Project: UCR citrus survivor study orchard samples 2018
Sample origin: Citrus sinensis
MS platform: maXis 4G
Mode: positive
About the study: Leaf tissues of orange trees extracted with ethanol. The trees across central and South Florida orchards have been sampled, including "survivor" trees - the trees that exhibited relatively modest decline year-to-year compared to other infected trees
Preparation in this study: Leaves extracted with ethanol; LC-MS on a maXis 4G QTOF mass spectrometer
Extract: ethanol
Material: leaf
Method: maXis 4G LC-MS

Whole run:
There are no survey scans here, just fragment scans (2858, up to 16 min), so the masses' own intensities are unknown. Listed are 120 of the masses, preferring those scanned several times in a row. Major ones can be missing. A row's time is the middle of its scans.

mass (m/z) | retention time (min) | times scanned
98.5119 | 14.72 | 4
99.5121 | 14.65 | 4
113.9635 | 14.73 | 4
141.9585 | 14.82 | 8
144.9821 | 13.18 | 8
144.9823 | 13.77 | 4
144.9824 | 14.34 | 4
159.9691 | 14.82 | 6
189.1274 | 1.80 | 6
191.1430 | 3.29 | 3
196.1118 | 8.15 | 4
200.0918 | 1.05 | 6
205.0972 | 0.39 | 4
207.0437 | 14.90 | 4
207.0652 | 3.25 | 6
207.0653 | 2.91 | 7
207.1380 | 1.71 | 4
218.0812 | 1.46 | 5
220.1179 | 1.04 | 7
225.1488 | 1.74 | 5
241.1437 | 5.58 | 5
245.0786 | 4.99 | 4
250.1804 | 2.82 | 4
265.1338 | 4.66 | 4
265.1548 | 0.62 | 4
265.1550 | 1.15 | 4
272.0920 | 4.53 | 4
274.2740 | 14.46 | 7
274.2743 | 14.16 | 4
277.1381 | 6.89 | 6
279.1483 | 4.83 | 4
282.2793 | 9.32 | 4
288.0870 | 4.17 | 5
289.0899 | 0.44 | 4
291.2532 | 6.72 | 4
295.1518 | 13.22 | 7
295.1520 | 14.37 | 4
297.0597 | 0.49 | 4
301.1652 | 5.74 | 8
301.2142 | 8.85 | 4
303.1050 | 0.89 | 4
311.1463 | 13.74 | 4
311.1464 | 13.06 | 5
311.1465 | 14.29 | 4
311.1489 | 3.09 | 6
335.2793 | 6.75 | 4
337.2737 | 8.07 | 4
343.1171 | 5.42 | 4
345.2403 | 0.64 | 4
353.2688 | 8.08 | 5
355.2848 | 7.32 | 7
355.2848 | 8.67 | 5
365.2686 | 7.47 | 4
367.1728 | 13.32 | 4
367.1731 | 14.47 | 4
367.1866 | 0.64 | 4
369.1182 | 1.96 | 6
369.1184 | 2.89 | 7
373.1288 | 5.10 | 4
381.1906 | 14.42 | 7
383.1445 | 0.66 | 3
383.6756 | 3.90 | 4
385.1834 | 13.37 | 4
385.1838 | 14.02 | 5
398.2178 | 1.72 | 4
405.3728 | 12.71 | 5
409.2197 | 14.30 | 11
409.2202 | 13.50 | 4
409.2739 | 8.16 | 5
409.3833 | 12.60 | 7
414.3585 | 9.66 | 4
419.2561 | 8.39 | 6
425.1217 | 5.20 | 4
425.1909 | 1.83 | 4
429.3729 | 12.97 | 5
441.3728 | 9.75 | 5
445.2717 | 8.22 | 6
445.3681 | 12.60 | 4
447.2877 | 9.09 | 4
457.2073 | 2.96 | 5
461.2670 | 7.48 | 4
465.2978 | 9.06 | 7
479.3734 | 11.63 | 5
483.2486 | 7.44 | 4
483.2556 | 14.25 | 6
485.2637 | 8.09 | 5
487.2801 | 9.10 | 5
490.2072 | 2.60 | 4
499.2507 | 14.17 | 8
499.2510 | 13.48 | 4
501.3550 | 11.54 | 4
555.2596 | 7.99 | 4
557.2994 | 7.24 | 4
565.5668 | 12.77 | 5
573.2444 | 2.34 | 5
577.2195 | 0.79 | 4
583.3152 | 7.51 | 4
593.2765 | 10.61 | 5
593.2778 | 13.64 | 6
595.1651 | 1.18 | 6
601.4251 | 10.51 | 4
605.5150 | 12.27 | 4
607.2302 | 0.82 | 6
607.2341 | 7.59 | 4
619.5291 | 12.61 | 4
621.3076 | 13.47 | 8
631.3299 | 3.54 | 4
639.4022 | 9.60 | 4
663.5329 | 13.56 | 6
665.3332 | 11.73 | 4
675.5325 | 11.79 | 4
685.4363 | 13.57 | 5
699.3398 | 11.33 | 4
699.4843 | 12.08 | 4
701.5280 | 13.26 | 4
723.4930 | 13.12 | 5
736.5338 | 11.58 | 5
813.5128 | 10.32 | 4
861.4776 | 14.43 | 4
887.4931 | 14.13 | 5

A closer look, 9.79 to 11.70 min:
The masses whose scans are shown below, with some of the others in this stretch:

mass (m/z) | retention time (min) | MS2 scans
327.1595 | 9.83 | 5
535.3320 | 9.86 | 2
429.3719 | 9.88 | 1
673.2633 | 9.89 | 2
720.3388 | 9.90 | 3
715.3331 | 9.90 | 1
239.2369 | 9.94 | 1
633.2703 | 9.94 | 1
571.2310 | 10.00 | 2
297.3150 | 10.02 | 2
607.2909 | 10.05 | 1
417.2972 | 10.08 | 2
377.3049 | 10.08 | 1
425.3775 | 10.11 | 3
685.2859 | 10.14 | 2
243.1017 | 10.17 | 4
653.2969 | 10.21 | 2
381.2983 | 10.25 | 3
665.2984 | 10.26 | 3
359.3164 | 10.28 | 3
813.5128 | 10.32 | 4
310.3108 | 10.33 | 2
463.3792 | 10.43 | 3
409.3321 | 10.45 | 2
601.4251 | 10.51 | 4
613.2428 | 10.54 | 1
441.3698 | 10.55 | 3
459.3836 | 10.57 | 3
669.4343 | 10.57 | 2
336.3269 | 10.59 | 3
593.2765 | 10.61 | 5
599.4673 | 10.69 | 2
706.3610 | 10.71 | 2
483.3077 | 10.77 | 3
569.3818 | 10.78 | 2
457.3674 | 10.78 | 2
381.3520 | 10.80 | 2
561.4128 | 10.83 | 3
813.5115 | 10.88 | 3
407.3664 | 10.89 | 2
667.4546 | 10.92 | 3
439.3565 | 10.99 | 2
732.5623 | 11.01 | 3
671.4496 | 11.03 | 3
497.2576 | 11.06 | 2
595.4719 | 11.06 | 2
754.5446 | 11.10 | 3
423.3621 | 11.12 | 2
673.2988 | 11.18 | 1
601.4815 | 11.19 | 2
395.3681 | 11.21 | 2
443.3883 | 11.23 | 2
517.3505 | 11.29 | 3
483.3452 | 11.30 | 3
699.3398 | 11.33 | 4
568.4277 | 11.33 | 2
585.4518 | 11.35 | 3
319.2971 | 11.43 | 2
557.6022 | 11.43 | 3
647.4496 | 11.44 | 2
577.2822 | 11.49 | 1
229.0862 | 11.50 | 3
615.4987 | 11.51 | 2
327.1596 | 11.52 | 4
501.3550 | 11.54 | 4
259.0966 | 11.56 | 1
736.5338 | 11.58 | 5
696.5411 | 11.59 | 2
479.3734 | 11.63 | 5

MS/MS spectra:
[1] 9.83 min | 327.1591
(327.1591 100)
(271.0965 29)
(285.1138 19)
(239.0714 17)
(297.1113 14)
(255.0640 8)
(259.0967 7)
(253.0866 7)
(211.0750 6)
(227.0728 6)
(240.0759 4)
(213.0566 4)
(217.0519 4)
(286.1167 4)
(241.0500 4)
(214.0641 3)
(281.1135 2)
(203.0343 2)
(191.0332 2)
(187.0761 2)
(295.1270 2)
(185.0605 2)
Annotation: Ion formula C20H23O4+; adduct and structure open. This scan alone may not settle the call.
Peak formulas, by exact mass: 185.0605 C12H9O2+; 187.0761 C12H11O2+; 191.0332 C10H7O4+; 203.0343 C11H7O4+; 211.0750 C14H11O2+; 241.0500 C14H9O4+ (loss of C6H14); 253.0866 C16H13O3+ (loss of C4H10O); 255.0640 C15H11O4+ (loss of C5H12); 259.0967 C15H15O4+ (loss of C5H8); 271.0965 C16H15O4+ (loss of C4H8); 297.1113 C18H17O4+ (loss of C2H6); 327.1591 C20H23O4+ precursor
Structure candidates for C20H22O4 [M+H]+, most likely first: Dentatin, C=CC(C)(C)c1c2c(c(OC)c3ccc(=O)oc13)C=CC(C)(C)O2 (0.22); C=CCc1cc(O)c(O)c(-c2cc(CC=C)cc(OC)c2OC)c1 (0.07); C=CCc1cc(O)c(-c2c(O)cc(CC=C)cc2OC)c(OC)c1 (0.06); not listed (0.65)

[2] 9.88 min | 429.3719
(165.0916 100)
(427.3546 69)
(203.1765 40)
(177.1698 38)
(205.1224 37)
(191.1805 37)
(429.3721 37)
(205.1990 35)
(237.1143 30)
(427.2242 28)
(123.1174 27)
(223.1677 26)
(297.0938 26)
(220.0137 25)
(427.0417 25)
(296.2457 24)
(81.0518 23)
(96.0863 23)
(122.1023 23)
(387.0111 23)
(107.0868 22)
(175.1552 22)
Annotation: Ion formula probably C29H49O2+. Some main peaks are unassigned, so the spectrum may be mixed.

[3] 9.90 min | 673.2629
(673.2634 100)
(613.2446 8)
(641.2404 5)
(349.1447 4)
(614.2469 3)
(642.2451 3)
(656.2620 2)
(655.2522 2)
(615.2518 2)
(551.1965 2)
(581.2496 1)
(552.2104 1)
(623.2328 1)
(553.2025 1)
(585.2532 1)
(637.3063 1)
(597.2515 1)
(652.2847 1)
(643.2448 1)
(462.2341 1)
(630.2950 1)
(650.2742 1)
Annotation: Ion formula probably C36H42NaO11+. This scan alone may not settle the call.
Peak formulas, by exact mass: 552.2104 C32H33NaO7+•; 553.2025 C28H34NaO10+; 581.2496 C34H38NaO7+ (loss of C2H4O4); 613.2446 C36H37O9+; 642.2451 C35H39NaO10+•; 655.2522 C36H40NaO10+ (loss of H2O); 673.2634 C36H42NaO11+ precursor

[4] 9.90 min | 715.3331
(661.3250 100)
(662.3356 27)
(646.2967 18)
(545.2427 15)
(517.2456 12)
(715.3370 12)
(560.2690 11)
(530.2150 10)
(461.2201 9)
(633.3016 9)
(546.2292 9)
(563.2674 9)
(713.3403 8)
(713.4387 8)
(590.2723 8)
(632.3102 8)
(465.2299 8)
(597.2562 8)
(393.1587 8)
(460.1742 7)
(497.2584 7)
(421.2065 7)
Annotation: Formula candidates: C35H53N2NaO10P+ 0.23. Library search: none.

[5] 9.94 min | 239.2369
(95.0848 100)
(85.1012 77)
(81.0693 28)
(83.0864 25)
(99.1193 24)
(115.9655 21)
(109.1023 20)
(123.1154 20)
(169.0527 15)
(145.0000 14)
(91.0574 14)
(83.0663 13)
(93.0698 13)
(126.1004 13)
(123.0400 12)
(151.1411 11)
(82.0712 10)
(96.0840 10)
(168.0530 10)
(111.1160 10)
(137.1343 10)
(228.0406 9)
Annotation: Ion C16H31O+, likely [M+H]+ of C16H30O; structure open.
Peak formulas, by exact mass: 81.0693 C6H9+; 83.0864 C6H11+; 85.1012 C6H13+; 93.0698 C7H9+; 95.0848 C7H11+; 111.1160 C8H15+
Structure candidates for C16H30O [M+H]+, most likely first: 13-Methylpentadec-8-en-2-one, CCC(C)CCCC=CCCCCCC(C)=O (0.07); 14-Methylpentadec-8-en-2-one, CC(=O)CCCCCC=CCCCCC(C)C (0.05); not listed (0.88)

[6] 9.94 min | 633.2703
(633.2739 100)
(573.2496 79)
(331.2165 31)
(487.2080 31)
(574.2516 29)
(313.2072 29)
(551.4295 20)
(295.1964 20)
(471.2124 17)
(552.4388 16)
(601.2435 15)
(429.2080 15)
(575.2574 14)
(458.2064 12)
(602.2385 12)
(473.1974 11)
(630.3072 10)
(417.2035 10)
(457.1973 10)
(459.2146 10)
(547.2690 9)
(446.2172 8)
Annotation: Ion formula probably C37H37N4O6+. This ion alone may not settle the call.
Peak formulas, by exact mass: 331.2165 C23H27N2+; 417.2035 C25H27N3O3+•; 429.2080 C29H25N4+; 458.2064 C27H28N3O4+; 473.1974 C30H25N4O2+; 487.2080 C28H29N3O5+•; 547.2690 C34H35N4O3+ (loss of C3H2O3); 573.2496 C35H33N4O4+ (loss of C2H4O2); 601.2435 C36H33N4O5+ (loss of CH4O); 633.2739 C37H37N4O6+ precursor

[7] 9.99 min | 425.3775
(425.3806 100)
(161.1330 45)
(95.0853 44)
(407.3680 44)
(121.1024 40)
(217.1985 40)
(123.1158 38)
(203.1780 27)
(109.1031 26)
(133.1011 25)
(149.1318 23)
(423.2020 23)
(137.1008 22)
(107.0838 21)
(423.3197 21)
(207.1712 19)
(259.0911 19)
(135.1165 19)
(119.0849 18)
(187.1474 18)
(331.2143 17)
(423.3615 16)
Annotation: Low-mass fragments fit 149.1318 C11H17+, 135.1165 C10H15+, 133.1011 C10H13+, 119.0849 C9H11+, 95.0853 C7H11+. Formula: undetermined. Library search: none.

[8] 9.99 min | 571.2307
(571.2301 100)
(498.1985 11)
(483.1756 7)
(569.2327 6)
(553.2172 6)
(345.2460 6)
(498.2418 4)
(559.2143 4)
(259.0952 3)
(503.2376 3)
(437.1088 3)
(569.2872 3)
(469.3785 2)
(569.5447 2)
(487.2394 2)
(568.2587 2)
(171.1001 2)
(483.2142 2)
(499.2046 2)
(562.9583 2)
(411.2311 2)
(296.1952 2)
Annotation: Ion formula probably C32H36NaO8+.

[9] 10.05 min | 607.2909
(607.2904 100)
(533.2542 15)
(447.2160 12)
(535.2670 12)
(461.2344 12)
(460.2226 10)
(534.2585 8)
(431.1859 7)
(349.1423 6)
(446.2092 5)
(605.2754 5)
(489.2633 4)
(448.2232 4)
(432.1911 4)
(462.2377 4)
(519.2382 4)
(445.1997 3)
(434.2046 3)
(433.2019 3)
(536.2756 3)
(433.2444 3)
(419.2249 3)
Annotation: Ion C36H39N4O5+, likely [M+H]+ of C36H38N4O5; structure open.
Peak formulas, by exact mass: 349.1423 C22H21O4+; 419.2249 C30H29NO+•; 432.1911 C25H26N3O4+; 445.1997 C28H29O5+; 448.2232 C26H30N3O4+; 460.2226 C27H30N3O4+; 519.2382 C32H31N4O3+ (loss of C4H8O2); 533.2542 C33H33N4O3+ (loss of C3H6O2); 536.2756 C33H36N4O3+•; 607.2904 C36H39N4O5+ precursor

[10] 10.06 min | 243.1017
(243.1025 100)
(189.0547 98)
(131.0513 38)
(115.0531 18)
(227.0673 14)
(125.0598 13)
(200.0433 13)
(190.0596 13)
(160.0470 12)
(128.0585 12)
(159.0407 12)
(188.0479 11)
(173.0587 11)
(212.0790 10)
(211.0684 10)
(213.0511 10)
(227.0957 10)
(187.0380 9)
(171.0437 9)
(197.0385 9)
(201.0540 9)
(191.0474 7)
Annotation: Ion formula C15H15O3+; adduct and structure open.

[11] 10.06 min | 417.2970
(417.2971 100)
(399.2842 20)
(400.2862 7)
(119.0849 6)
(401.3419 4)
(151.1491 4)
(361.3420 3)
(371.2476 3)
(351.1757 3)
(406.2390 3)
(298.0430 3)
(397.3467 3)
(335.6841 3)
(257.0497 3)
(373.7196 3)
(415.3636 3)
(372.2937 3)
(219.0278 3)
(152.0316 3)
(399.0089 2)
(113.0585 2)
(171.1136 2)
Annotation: Ion formula probably C24H42NaO4+. This scan alone may not settle the call.

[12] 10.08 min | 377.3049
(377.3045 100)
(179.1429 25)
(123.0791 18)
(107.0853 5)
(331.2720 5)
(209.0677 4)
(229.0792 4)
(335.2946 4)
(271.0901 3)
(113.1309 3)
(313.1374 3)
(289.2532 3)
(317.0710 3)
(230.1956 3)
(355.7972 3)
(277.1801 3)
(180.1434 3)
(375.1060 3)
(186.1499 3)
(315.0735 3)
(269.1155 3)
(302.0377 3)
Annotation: Ion formula C24H41O3+; adduct and structure open.

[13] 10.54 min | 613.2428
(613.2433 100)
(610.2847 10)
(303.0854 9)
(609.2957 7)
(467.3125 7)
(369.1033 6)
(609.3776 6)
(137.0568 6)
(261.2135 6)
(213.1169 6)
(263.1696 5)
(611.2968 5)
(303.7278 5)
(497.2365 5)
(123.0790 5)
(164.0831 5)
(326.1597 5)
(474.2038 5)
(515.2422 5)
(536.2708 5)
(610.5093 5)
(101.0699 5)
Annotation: Ion formula probably C35H34N4NaO5+. This ion alone may not settle the call.

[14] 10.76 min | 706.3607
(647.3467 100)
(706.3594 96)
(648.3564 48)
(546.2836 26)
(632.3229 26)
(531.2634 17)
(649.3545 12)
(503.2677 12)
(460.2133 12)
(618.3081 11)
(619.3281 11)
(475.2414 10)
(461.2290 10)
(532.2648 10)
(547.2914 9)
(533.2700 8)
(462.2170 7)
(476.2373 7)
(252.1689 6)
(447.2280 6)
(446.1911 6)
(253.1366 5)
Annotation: Formula: undetermined. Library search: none.

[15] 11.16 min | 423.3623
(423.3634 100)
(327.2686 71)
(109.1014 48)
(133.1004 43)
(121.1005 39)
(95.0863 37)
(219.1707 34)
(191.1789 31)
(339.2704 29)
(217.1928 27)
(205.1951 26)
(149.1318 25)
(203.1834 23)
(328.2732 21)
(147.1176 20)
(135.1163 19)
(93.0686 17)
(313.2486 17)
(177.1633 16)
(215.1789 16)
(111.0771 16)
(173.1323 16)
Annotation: Ion formula C30H47O+; adduct and structure open. Likely class: Prenol lipids.
Peak formulas, by exact mass: 95.0863 C7H11+; 109.1014 C8H13+; 121.1005 C9H13+; 133.1004 C10H13+; 135.1163 C10H15+; 147.1176 C11H15+; 149.1318 C11H17+; 173.1323 C13H17+; 177.1633 C13H21+; 191.1789 C14H23+; 205.1951 C15H25+; 215.1789 C16H23+; 327.2686 C23H35O+ (loss of C7H12); 423.3634 C30H47O+ precursor

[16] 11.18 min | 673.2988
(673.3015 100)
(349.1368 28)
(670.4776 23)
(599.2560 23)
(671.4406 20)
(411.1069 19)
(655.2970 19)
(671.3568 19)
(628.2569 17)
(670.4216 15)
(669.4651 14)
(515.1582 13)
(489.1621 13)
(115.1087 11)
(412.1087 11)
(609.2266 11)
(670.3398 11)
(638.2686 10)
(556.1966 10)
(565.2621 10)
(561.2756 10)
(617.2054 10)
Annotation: Ion formula probably C38H42N4NaO6+. This ion alone may not settle the call.

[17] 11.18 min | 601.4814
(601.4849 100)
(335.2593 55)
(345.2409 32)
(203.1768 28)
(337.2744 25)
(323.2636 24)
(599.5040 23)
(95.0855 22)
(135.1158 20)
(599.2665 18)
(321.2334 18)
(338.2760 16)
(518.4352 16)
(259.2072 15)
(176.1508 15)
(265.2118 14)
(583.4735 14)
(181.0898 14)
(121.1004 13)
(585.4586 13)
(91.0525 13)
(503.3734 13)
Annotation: Ion formula probably C38H65O5+.

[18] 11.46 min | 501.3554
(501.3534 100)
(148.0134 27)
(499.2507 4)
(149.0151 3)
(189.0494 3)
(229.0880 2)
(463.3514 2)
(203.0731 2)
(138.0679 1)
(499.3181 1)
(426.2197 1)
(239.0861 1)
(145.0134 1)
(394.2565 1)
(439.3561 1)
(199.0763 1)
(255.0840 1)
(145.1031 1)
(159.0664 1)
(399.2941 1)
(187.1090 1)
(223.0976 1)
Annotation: Ion formula C29H50NaO5+; adduct and structure open. This ion alone may not settle the call.
Peak formulas, by exact mass: 145.0134 C5H5O5+; 148.0134 C6H5NaO3+•; 187.1090 C11H16NaO+; 501.3534 C29H50NaO5+ precursor

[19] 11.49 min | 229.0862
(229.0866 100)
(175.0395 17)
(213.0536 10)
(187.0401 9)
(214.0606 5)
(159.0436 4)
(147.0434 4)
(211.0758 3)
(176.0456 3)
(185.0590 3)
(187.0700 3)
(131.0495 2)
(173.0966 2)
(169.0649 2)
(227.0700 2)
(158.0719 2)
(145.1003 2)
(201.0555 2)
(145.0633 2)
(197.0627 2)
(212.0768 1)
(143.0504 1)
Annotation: Ion C14H13O3+, likely [M+H]+ of C14H12O3; structure open.
Peak formulas, by exact mass: 131.0495 C9H7O+ (loss of C5H6O2); 145.1003 C11H13+ (loss of C3O3); 147.0434 C9H7O2+ (loss of C5H6O); 158.0719 C11H10O+•; 159.0436 C10H7O2+ (loss of C4H6O); 169.0649 C12H9O+ (loss of C2H4O2); 173.0966 C12H13O+ (loss of C2O2); 175.0395 C10H7O3+ (loss of C4H6); 185.0590 C12H9O2+ (loss of C2H4O); 211.0758 C14H11O2+ (loss of H2O); 213.0536 C13H9O3+ (loss of CH4); 229.0866 C14H13O3+ precursor
Structure candidates for C14H12O3 [M+H]+, most likely first: Seselin, CC1(C)C=Cc2c(ccc3ccc(=O)oc23)O1 (0.19); Xanthyletin, CC1(C)C=Cc2cc3ccc(=O)oc3cc2O1 (0.11); not listed (0.70)

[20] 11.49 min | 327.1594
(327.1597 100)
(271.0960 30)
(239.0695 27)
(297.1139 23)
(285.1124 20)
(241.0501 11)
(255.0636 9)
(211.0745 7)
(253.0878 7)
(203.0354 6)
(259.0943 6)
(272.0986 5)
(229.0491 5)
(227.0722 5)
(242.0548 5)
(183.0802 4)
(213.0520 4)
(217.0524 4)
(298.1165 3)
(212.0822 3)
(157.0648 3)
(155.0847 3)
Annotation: Ion C20H23O4+, likely [M+H]+ of C20H22O4; structure open.
Peak formulas, by exact mass: 155.0847 C12H11+; 157.0648 C11H9O+; 183.0802 C13H11O+; 211.0745 C14H11O2+; 212.0822 C14H12O2+•; 229.0491 C13H9O4+ (loss of C7H14); 239.0695 C15H11O3+ (loss of C5H12O); 241.0501 C14H9O4+ (loss of C6H14); 271.0960 C16H15O4+ (loss of C4H8); 285.1124 C17H17O4+ (loss of C3H6); 327.1597 C20H23O4+ precursor
Structure candidates for C20H22O4 [M+H]+, most likely first: Dentatin, C=CC(C)(C)c1c2c(c(OC)c3ccc(=O)oc13)C=CC(C)(C)O2 (0.29); C=CC(C)(C)c1c(OC)c2c(c3ccc(=O)oc13)OC(C)(C)C=C2 (0.17); not listed (0.54)

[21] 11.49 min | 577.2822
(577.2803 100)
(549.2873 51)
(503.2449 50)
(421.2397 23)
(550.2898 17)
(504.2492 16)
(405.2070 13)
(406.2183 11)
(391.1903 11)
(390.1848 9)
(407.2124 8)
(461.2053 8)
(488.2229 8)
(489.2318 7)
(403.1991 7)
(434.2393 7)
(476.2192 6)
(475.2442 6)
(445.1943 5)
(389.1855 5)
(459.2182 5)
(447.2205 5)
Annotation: Neutral losses: CO to 549.2873. Formula: undetermined. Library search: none.

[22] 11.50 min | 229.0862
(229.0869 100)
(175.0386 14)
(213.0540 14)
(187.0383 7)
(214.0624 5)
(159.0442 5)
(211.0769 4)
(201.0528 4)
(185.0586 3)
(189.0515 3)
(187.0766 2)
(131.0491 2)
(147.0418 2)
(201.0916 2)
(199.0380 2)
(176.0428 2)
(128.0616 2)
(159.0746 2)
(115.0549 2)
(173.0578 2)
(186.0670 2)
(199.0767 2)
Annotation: Ion C14H13O3+, likely [M+H]+ of C14H12O3; structure open.
Peak formulas, by exact mass: 115.0549 C9H7+; 128.0616 C10H8+•; 131.0491 C9H7O+ (loss of C5H6O2); 159.0442 C10H7O2+ (loss of C4H6O); 175.0386 C10H7O3+ (loss of C4H6); 185.0586 C12H9O2+ (loss of C2H4O); 186.0670 C12H10O2+•; 187.0383 C11H7O3+ (loss of C3H6); 199.0380 C12H7O3+ (loss of C2H6); 201.0916 C13H13O2+ (loss of CO); 213.0540 C13H9O3+ (loss of CH4); 214.0624 C13H10O3+•; 229.0869 C14H13O3+ precursor
Structure candidates for C14H12O3 [M+H]+, most likely first: Seselin, CC1(C)C=Cc2c(ccc3ccc(=O)oc23)O1 (0.19); Xanthyletin, CC1(C)C=Cc2cc3ccc(=O)oc3cc2O1 (0.11); not listed (0.70)

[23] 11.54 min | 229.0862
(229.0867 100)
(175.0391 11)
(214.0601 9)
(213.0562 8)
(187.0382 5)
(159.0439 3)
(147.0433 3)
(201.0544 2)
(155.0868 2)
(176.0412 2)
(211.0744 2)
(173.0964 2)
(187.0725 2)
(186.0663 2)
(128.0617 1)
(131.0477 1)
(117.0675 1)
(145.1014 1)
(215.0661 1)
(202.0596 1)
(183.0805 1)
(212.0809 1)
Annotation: Ion C14H13O3+, likely [M+H]+ of C14H12O3; structure open.
Peak formulas, by exact mass: 128.0617 C10H8+•; 145.1014 C11H13+ (loss of C3O3); 147.0433 C9H7O2+ (loss of C5H6O); 159.0439 C10H7O2+ (loss of C4H6O); 173.0964 C12H13O+ (loss of C2O2); 175.0391 C10H7O3+ (loss of C4H6); 183.0805 C13H11O+ (loss of CH2O2); 187.0382 C11H7O3+ (loss of C3H6); 201.0544 C12H9O3+ (loss of C2H4); 211.0744 C14H11O2+ (loss of H2O); 229.0867 C14H13O3+ precursor
Structure candidates for C14H12O3 [M+H]+, most likely first: Seselin, CC1(C)C=Cc2c(ccc3ccc(=O)oc23)O1 (0.19); Xanthyletin, CC1(C)C=Cc2cc3ccc(=O)oc3cc2O1 (0.11); not listed (0.70)

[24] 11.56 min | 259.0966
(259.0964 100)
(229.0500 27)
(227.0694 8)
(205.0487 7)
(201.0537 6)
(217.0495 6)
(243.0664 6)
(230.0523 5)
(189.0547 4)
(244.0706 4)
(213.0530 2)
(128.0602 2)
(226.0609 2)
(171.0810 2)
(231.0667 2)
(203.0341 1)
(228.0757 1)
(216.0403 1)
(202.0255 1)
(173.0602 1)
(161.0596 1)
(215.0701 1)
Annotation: Ion formula C15H15O4+; adduct and structure open.
Peak formulas, by exact mass: 161.0596 C10H9O2+ (loss of C5H6O2); 171.0810 C12H11O+ (loss of C3H4O3); 173.0602 C11H9O2+ (loss of C4H6O2); 189.0547 C11H9O3+ (loss of C4H6O); 201.0537 C12H9O3+ (loss of C3H6O); 203.0341 C11H7O4+ (loss of C4H8); 205.0487 C11H9O4+ (loss of C4H6); 215.0701 C13H11O3+ (loss of C2H4O); 217.0495 C12H9O4+ (loss of C3H6); 227.0694 C14H11O3+ (loss of CH4O); 229.0500 C13H9O4+ (loss of C2H6); 259.0964 C15H15O4+ precursor

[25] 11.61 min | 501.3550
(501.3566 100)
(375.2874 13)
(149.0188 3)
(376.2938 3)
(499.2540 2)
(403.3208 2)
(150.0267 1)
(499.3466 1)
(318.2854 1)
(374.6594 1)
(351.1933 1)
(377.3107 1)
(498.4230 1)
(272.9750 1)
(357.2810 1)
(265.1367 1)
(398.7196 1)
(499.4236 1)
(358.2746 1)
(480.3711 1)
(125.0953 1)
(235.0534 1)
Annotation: Ion formula probably C29H50NaO5+. This ion alone may not settle the call.
Peak formulas, by exact mass: 125.0953 C8H13O+; 375.2874 C22H40NaO3+; 403.3208 C26H43O3+ (loss of C3H7NaO2); 501.3566 C29H50NaO5+ precursor

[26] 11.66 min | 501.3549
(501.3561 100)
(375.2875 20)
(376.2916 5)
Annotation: Ion formula probably C29H50NaO5+. This ion alone may not settle the call.

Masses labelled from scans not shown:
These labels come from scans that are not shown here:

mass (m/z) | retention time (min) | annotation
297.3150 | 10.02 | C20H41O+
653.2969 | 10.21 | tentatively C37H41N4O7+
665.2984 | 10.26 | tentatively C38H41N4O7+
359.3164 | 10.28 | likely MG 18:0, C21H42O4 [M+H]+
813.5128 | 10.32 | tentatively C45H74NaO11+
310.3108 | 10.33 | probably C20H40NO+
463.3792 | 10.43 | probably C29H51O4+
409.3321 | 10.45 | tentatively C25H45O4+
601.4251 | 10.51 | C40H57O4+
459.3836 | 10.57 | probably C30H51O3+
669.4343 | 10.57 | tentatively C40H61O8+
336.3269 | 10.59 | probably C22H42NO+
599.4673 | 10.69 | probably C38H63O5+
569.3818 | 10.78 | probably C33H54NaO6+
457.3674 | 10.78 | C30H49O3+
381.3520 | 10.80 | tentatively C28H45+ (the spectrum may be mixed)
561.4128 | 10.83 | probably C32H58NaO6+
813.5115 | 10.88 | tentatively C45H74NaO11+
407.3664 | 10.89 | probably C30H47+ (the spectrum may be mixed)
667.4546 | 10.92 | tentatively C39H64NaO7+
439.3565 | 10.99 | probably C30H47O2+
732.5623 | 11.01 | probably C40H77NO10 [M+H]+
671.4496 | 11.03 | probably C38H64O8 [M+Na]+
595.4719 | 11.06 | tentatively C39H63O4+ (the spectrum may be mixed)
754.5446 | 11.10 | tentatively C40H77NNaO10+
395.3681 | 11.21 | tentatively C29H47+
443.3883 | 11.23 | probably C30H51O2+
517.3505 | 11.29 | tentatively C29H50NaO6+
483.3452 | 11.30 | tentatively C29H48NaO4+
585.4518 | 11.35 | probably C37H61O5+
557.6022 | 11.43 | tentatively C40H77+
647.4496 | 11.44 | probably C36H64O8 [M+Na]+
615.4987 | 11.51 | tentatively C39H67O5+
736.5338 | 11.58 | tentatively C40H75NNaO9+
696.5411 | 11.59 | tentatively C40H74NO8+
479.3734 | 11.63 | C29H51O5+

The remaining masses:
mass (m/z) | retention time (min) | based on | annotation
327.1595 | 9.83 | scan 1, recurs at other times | probably C20H23O4+ (perhaps background, or a peak's tail)
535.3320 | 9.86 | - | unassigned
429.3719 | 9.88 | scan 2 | tentatively C29H49O2+ (the spectrum may be mixed)
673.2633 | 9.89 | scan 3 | tentatively C36H42NaO11+
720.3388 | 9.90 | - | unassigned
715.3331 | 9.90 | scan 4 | unassigned
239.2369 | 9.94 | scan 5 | probably C16H30O [M+H]+
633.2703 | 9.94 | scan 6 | tentatively C37H37N4O6+
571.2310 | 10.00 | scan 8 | tentatively C32H36NaO8+
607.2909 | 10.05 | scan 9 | probably C36H38N4O5 [M+H]+
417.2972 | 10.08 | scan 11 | tentatively C24H42NaO4+
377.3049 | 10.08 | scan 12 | probably C24H41O3+
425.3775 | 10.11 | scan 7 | unassigned
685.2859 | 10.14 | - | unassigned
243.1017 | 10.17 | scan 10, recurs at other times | probably C15H15O3+ (perhaps background, or a peak's tail)
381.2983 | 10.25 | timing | probably [M+Na]+ of the molecule that gives 359.3164 (likely MG 18:0)
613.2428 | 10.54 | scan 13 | tentatively C35H34N4NaO5+
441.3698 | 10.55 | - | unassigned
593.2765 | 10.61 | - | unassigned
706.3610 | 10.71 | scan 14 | unassigned
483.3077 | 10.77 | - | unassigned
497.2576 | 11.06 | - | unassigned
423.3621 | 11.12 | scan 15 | C30H47O+
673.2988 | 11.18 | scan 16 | tentatively C38H42N4NaO6+
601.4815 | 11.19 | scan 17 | tentatively C38H65O5+
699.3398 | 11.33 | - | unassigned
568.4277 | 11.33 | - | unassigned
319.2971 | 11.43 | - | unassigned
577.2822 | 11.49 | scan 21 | unassigned
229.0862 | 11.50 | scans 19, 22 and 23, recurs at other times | probably C14H12O3 [M+H]+ (perhaps background, or a peak's tail)
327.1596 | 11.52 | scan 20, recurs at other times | probably C20H22O4 [M+H]+ (perhaps background, or a peak's tail)
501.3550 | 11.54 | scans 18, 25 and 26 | probably C29H50NaO5+
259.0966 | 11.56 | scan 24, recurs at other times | C15H15O4+ (perhaps background, or a peak's tail)

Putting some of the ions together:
- At 10.28 min, 2 masses probably come from one molecule, likely MG 18:0 (C21H42O4): 359.3164 [M+H]+ and 381.2983 [M+Na]+.